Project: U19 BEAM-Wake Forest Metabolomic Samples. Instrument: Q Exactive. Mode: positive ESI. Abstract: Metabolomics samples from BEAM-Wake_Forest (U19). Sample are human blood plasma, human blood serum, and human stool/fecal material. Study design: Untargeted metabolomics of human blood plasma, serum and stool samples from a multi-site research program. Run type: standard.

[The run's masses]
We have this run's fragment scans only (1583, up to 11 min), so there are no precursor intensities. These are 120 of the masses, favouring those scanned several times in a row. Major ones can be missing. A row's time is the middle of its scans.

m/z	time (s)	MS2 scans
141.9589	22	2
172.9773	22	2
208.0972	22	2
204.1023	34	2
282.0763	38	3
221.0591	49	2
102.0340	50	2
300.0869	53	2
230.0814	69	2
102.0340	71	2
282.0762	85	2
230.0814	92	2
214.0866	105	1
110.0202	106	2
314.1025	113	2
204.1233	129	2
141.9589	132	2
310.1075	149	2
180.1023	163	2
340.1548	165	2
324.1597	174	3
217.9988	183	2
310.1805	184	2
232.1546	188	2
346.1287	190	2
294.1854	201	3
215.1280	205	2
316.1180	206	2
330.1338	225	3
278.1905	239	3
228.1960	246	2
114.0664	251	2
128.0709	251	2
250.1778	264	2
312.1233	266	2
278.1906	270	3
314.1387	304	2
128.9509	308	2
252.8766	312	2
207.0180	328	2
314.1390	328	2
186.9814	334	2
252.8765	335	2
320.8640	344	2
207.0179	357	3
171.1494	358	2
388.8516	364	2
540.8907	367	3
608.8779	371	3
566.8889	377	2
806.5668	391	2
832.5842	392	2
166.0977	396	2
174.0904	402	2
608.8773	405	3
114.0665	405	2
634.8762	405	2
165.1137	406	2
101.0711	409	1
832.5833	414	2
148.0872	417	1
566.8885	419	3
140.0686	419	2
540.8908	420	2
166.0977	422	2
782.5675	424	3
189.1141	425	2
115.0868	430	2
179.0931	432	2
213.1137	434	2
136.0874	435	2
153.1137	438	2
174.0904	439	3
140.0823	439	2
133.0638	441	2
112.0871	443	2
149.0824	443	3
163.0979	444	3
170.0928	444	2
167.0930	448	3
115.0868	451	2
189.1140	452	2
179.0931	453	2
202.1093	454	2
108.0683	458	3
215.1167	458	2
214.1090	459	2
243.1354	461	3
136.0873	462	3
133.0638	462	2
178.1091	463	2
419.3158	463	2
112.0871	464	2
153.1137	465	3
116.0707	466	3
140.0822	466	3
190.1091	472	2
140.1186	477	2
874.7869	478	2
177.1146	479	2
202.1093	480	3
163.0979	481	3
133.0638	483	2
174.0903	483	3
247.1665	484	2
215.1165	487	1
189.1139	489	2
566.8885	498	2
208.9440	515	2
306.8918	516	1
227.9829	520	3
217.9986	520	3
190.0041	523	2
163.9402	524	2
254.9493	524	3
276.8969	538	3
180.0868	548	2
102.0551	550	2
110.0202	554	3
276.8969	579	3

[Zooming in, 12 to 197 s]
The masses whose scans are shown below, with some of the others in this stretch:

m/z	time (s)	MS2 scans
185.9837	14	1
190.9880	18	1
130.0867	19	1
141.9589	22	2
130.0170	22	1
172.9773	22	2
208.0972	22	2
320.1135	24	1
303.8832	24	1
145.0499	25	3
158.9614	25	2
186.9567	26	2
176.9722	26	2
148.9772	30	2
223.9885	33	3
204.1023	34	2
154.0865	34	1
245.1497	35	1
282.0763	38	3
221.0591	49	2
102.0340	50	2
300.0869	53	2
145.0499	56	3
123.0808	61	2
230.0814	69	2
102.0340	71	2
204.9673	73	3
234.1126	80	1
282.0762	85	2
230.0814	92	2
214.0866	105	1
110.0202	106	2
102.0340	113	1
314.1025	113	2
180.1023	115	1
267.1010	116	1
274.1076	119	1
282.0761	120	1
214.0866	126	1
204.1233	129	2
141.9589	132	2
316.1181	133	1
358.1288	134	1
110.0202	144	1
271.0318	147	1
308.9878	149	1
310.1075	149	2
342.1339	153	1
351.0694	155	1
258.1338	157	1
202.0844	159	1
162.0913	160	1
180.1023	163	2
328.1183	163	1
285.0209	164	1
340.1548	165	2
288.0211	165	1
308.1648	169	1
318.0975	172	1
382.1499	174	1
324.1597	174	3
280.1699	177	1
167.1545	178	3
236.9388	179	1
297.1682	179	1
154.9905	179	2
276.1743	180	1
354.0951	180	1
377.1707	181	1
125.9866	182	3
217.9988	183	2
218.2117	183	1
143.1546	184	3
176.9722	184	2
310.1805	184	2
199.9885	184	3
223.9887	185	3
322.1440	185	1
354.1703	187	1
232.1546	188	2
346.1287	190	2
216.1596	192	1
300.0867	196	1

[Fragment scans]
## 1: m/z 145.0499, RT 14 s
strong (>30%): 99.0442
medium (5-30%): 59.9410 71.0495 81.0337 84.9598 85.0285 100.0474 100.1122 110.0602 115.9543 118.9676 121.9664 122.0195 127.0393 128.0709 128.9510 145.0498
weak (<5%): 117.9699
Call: Ion formula C6H9O4+; adduct and structure open. Confidence 1.00.
Peak formulas, by exact mass: 145.0498: C6H9O4+ (precursor); 127.0393: C6H7O3+; 99.0442: C5H7O2+; 85.0285: C4H5O2+; 81.0337: C5H5O+; 71.0495: C4H7O+

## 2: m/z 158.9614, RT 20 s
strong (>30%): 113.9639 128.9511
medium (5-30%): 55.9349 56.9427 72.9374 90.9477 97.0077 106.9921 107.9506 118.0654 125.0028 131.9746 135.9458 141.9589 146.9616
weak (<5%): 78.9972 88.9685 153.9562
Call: Likely salt cluster ion. Confidence 0.80.

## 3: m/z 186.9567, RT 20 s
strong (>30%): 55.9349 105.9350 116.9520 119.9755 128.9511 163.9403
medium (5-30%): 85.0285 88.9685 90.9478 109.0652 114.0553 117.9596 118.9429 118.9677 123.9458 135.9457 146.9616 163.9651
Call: Likely inorganic or metal-containing ion. Confidence 0.80.

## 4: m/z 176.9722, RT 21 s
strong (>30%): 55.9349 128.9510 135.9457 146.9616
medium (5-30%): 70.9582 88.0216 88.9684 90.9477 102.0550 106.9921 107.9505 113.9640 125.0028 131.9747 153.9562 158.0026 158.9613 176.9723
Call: Likely inorganic or metal-containing ion. Confidence 0.80.

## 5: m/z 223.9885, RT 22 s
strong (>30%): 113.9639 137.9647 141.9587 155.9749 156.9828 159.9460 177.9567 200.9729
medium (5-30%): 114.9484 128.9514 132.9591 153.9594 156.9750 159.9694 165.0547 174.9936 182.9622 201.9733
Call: Likely inorganic or metal-containing ion. Confidence 0.80.

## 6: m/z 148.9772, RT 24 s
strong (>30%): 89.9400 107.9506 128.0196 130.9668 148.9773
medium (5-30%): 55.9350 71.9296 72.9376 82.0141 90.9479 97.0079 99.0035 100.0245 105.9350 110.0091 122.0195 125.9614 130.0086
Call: Likely inorganic or metal-containing ion. Confidence 0.80.

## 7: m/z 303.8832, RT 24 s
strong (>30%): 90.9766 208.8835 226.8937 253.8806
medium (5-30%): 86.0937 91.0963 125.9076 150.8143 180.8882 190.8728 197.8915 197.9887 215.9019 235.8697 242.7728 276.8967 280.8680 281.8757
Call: Likely inorganic or metal-containing ion. Confidence 0.80.

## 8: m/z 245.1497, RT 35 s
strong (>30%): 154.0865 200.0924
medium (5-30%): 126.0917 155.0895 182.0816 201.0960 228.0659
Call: Ion formula C11H21N2O4+; adduct and structure open. Confidence 0.99.
Peak formulas, by exact mass: 200.0924: C9H14NO4+; 182.0816: C9H12NO3+; 154.0865: C8H12NO2+; 126.0917: C7H12NO+

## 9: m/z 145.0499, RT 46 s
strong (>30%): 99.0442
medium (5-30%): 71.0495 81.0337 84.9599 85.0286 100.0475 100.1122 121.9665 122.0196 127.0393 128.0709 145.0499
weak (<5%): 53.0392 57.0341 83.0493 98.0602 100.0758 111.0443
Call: Ion formula C6H9O4+; adduct and structure open. Confidence 1.00.
Peak formulas, by exact mass: 145.0499: C6H9O4+ (precursor); 127.0393: C6H7O3+; 99.0442: C5H7O2+; 85.0286: C4H5O2+; 81.0337: C5H5O+; 71.0495: C4H7O+; 53.0392: C4H5+

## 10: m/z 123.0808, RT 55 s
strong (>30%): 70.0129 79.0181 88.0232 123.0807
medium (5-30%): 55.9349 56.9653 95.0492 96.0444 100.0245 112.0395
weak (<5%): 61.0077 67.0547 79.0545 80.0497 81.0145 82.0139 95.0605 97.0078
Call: Likely formula C8H10O ([M+H]+, ion C8H11O+). Confidence 0.97.
Peak formulas, by exact mass: 123.0807: C8H11O+ (precursor); 95.0492: C6H7O+; 79.0545: C6H7+; 79.0181: C5H3O+

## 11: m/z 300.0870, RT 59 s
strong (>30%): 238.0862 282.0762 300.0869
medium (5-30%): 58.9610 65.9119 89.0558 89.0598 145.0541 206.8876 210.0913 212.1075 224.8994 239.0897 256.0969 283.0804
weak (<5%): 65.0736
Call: Likely formula C16H13NO5 ([M+H]+, ion C16H14NO5+). Confidence 0.90.
Peak formulas, by exact mass: 300.0869: C16H14NO5+ (precursor); 282.0762: C16H12NO4+; 256.0969: C15H14NO3+; 238.0862: C15H12NO2+; 212.1075: C14H14NO+; 210.0913: C14H12NO+

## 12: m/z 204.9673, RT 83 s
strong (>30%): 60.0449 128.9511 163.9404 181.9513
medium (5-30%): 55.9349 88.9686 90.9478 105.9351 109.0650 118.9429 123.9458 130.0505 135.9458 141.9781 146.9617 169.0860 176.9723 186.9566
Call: Likely inorganic or metal-containing ion. Confidence 0.80.

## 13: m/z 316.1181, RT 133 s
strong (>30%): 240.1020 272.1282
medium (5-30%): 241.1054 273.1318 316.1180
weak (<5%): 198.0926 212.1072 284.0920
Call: Best ion formula, uncertain: C17H18NO5+. Confidence 0.52.
Peak formulas, by exact mass: 316.1180: C17H18NO5+ (precursor); 284.0920: C16H14NO4+; 272.1282: C16H18NO3+; 240.1020: C15H14NO2+; 212.1072: C14H14NO+

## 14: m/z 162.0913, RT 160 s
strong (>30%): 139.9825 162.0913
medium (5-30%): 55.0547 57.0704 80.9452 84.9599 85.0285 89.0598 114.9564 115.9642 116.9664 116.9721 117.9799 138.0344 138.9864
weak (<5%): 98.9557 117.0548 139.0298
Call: Ion formula C10H12NO+; adduct and structure open. This ion alone may not settle the call. Some main peaks are unassigned, so the spectrum may be mixed.

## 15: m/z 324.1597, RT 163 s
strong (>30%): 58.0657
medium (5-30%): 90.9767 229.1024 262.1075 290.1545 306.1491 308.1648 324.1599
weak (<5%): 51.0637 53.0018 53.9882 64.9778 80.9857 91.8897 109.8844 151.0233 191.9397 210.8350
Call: Likely formula C20H21NO3 ([M+H]+, ion C20H22NO3+). Confidence 0.81.
Peak formulas, by exact mass: 324.1599: C20H22NO3+ (precursor); 306.1491: C20H20NO2+; 229.1024: C18H13+; 58.0657: C3H8N+

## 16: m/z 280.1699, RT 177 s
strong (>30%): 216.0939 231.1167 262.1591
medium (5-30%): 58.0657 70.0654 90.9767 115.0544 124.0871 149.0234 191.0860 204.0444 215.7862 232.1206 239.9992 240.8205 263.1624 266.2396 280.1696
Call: Best ion formula, uncertain: C19H22NO+. This ion alone may not settle the call. Confidence 0.75.
Peak formulas, by exact mass: 280.1696: C19H22NO+ (precursor); 262.1591: C19H20N+; 231.1167: C18H15+; 216.0939: C17H12+•; 191.0860: C15H11+; 115.0544: C9H7+; 70.0654: C4H8N+; 58.0657: C3H8N+

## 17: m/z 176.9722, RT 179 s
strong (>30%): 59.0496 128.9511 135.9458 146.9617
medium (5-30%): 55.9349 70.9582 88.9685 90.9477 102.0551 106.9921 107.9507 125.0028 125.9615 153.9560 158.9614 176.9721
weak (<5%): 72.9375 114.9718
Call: Likely inorganic or metal-containing ion. Confidence 0.80.

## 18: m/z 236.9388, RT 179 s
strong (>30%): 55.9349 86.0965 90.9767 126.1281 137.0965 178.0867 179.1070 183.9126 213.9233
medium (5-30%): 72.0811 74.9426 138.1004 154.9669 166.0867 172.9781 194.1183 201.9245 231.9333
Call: Likely inorganic or metal-containing ion. A better scan would help confirm this. Confidence 0.78.

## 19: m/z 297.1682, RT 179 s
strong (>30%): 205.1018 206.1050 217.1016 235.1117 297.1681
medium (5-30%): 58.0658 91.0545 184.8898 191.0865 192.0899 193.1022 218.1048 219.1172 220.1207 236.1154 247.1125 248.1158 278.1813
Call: Best ion formula, uncertain: C19H22NO2+. What was isolated is the M+1 isotope of that ion. Confidence 0.66.

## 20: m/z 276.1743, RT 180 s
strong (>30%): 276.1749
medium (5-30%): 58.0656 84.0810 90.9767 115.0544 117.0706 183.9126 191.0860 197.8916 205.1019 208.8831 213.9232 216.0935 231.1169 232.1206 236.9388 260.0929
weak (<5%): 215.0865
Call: [M+H]+ of C20H21N; best candidate, uncertain: cyclobenzaprine, CN(C)CCC=C1c2ccccc2C=Cc2ccccc21. Confidence 0.57. Class: Dibenzocycloheptenes.
Ranked candidates for C20H21N [M+H]+: cyclobenzaprine, CN(C)CCC=C1c2ccccc2C=Cc2ccccc21 (0.57); none of these (0.43)
Peak formulas, by exact mass: 276.1749: C20H22N+ (precursor); 231.1169: C18H15+; 216.0935: C17H12+•; 205.1019: C16H13+; 191.0860: C15H11+; 117.0706: C9H9+; 115.0544: C9H7+; 84.0810: C5H10N+; 58.0656: C3H8N+

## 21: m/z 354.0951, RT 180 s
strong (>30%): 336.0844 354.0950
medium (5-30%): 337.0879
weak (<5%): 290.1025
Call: Likely formula C17H17NO6 ([M+Na]+, ion C17H17NNaO6+). Confidence 0.79.
Peak formulas, by exact mass: 354.0950: C17H17NNaO6+ (precursor); 336.0844: C17H15NNaO5+

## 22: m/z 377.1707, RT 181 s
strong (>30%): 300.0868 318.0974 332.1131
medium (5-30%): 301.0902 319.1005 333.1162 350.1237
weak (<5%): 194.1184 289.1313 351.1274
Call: Best ion formula, uncertain: C19H25N2O6+. This ion alone may not settle the call. Confidence 0.51.
Peak formulas, by exact mass: 332.1131: C17H18NO6+; 318.0974: C16H16NO6+; 300.0868: C16H14NO5+

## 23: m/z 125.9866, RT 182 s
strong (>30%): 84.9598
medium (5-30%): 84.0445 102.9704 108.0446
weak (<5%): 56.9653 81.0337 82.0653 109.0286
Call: Reads as calcium adduct ion (CaC3H4NO2+). Confidence 0.65.

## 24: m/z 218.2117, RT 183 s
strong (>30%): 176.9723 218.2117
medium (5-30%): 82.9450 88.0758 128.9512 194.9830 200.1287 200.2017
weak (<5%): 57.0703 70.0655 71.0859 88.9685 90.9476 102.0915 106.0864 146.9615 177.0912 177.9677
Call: Ion formula C12H28NO2+; adduct and structure open.

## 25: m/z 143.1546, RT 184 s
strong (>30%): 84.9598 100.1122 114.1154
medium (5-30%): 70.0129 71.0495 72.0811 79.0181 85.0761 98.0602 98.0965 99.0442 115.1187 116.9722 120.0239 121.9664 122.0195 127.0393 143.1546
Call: Likely formula C8H18N2 ([M+H]+, ion C8H19N2+). Confidence 0.85.
Peak formulas, by exact mass: 143.1546: C8H19N2+ (precursor); 100.1122: C6H14N+; 98.0965: C6H12N+; 85.0761: C4H9N2+; 72.0811: C4H10N+

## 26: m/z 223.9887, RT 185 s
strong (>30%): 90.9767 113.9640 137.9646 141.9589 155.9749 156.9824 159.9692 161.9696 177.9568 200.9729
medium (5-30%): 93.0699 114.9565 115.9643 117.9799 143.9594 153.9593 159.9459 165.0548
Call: Likely inorganic or metal-containing ion. Confidence 0.65.

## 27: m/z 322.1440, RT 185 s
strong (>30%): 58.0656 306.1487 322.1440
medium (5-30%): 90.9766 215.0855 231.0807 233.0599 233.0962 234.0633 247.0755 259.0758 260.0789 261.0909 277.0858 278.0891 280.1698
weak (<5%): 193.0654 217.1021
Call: Likely formula C20H19NO3 ([M+H]+, ion C20H20NO3+). Confidence 0.72.
Peak formulas, by exact mass: 322.1440: C20H20NO3+ (precursor); 277.0858: C18H13O3+; 261.0909: C18H13O2+; 259.0758: C18H11O2+; 247.0755: C17H11O2+; 233.0962: C17H13O+; 233.0599: C16H9O2+; 231.0807: C17H11O+; 217.1021: C17H13+; 215.0855: C17H11+; 193.0654: C14H9O+; 58.0656: C3H8N+

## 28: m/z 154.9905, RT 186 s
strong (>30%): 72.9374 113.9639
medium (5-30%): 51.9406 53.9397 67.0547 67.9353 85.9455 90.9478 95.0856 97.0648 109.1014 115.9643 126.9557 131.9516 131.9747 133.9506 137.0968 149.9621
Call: Likely inorganic or metal-containing ion. Confidence 0.80.

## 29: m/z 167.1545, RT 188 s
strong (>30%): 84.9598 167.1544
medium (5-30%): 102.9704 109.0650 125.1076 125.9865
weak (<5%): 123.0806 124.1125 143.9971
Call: Best ion formula, uncertain: C10H19N2+. This spectrum alone may not be enough to confirm it. Some main peaks are unassigned, so the spectrum may be mixed.

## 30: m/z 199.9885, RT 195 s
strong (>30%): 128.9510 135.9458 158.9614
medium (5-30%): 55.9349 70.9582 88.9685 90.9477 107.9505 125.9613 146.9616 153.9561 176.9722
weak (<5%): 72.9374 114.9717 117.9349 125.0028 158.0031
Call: Likely inorganic or metal-containing ion. Confidence 0.80.

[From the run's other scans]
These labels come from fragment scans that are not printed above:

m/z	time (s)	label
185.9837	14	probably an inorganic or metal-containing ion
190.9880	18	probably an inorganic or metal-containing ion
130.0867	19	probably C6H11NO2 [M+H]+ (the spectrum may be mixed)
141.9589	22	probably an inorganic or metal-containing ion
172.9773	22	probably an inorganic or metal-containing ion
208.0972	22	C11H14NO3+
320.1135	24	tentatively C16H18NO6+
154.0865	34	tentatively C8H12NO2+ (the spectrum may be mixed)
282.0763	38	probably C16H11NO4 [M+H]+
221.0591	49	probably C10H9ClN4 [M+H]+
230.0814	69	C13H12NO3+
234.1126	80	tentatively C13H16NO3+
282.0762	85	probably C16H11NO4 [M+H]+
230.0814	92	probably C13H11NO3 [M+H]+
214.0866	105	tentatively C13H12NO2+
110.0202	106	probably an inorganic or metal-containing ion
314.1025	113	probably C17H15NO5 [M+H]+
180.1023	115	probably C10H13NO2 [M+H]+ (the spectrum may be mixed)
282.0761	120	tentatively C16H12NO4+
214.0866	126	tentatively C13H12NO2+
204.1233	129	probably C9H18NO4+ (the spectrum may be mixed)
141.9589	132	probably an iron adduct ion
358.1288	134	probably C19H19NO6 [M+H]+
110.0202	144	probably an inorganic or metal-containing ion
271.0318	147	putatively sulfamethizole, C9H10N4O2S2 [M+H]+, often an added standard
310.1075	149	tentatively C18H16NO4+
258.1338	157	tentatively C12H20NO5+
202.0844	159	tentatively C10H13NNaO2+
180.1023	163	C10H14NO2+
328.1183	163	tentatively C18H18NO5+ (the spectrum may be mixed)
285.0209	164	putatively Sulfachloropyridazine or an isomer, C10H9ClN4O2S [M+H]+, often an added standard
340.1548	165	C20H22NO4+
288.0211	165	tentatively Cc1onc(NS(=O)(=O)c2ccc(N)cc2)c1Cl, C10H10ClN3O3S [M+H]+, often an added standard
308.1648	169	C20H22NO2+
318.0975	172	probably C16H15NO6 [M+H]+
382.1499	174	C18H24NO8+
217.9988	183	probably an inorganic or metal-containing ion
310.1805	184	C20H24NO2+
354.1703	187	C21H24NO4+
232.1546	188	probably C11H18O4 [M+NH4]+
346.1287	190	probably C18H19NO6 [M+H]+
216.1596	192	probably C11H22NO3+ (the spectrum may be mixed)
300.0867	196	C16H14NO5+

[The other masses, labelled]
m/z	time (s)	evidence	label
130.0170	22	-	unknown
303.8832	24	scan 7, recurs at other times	probably an inorganic or metal-containing ion (perhaps background, or a peak's tail)
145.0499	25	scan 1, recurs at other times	C6H9O4+ (perhaps background, or a peak's tail)
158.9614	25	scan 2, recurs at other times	probably a salt cluster ion (perhaps background, or a peak's tail)
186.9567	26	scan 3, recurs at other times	probably an inorganic or metal-containing ion (perhaps background, or a peak's tail)
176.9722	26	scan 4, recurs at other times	probably an inorganic or metal-containing ion (perhaps background, or a peak's tail)
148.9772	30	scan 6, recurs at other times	probably an inorganic or metal-containing ion (perhaps background, or a peak's tail)
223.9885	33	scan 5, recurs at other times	probably an inorganic or metal-containing ion (perhaps background, or a peak's tail)
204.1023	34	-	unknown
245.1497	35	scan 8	C11H21N2O4+
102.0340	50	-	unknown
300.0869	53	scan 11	probably C16H13NO5 [M+H]+
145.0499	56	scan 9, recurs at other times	C6H9O4+ (perhaps background, or a peak's tail)
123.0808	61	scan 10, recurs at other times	probably C8H10O [M+H]+ (perhaps background, or a peak's tail)
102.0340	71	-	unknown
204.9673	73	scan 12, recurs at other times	probably an inorganic or metal-containing ion (perhaps background, or a peak's tail)
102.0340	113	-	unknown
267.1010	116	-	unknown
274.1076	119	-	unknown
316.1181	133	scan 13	tentatively C17H18NO5+
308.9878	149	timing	probably [M+K]+ of the molecule that gives 271.0318 (putatively sulfamethizole), often an added standard
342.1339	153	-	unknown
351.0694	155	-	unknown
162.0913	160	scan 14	probably C10H12NO+ (the spectrum may be mixed)
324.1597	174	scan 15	probably C20H21NO3 [M+H]+
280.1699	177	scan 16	tentatively C19H22NO+
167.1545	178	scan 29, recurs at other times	tentatively C10H19N2+ (the spectrum may be mixed) (perhaps background, or a peak's tail)
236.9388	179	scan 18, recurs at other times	probably an inorganic or metal-containing ion (perhaps background, or a peak's tail)
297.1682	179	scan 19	perhaps an isotope peak of C19H22NO2+
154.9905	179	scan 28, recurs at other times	probably an inorganic or metal-containing ion (perhaps background, or a peak's tail)
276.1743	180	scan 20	tentatively cyclobenzaprine, C20H21N [M+H]+
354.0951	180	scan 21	probably C17H17NO6 [M+Na]+
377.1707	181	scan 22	tentatively C19H25N2O6+
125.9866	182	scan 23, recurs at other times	probably a calcium adduct ion (perhaps background, or a peak's tail)
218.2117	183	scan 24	probably C12H28NO2+
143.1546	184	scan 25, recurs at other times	probably C8H18N2 [M+H]+ (perhaps background, or a peak's tail)
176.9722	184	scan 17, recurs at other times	probably an inorganic or metal-containing ion (perhaps background, or a peak's tail)
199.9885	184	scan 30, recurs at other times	probably an inorganic or metal-containing ion (perhaps background, or a peak's tail)
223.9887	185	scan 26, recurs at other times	probably an inorganic or metal-containing ion (perhaps background, or a peak's tail)
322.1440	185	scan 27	probably C20H19NO3 [M+H]+

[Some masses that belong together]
- At 147 s, 2 masses probably come from one molecule, putatively sulfamethizole (C9H10N4O2S2), often an added standard: 271.0318 [M+H]+ and 308.9878 [M+K]+.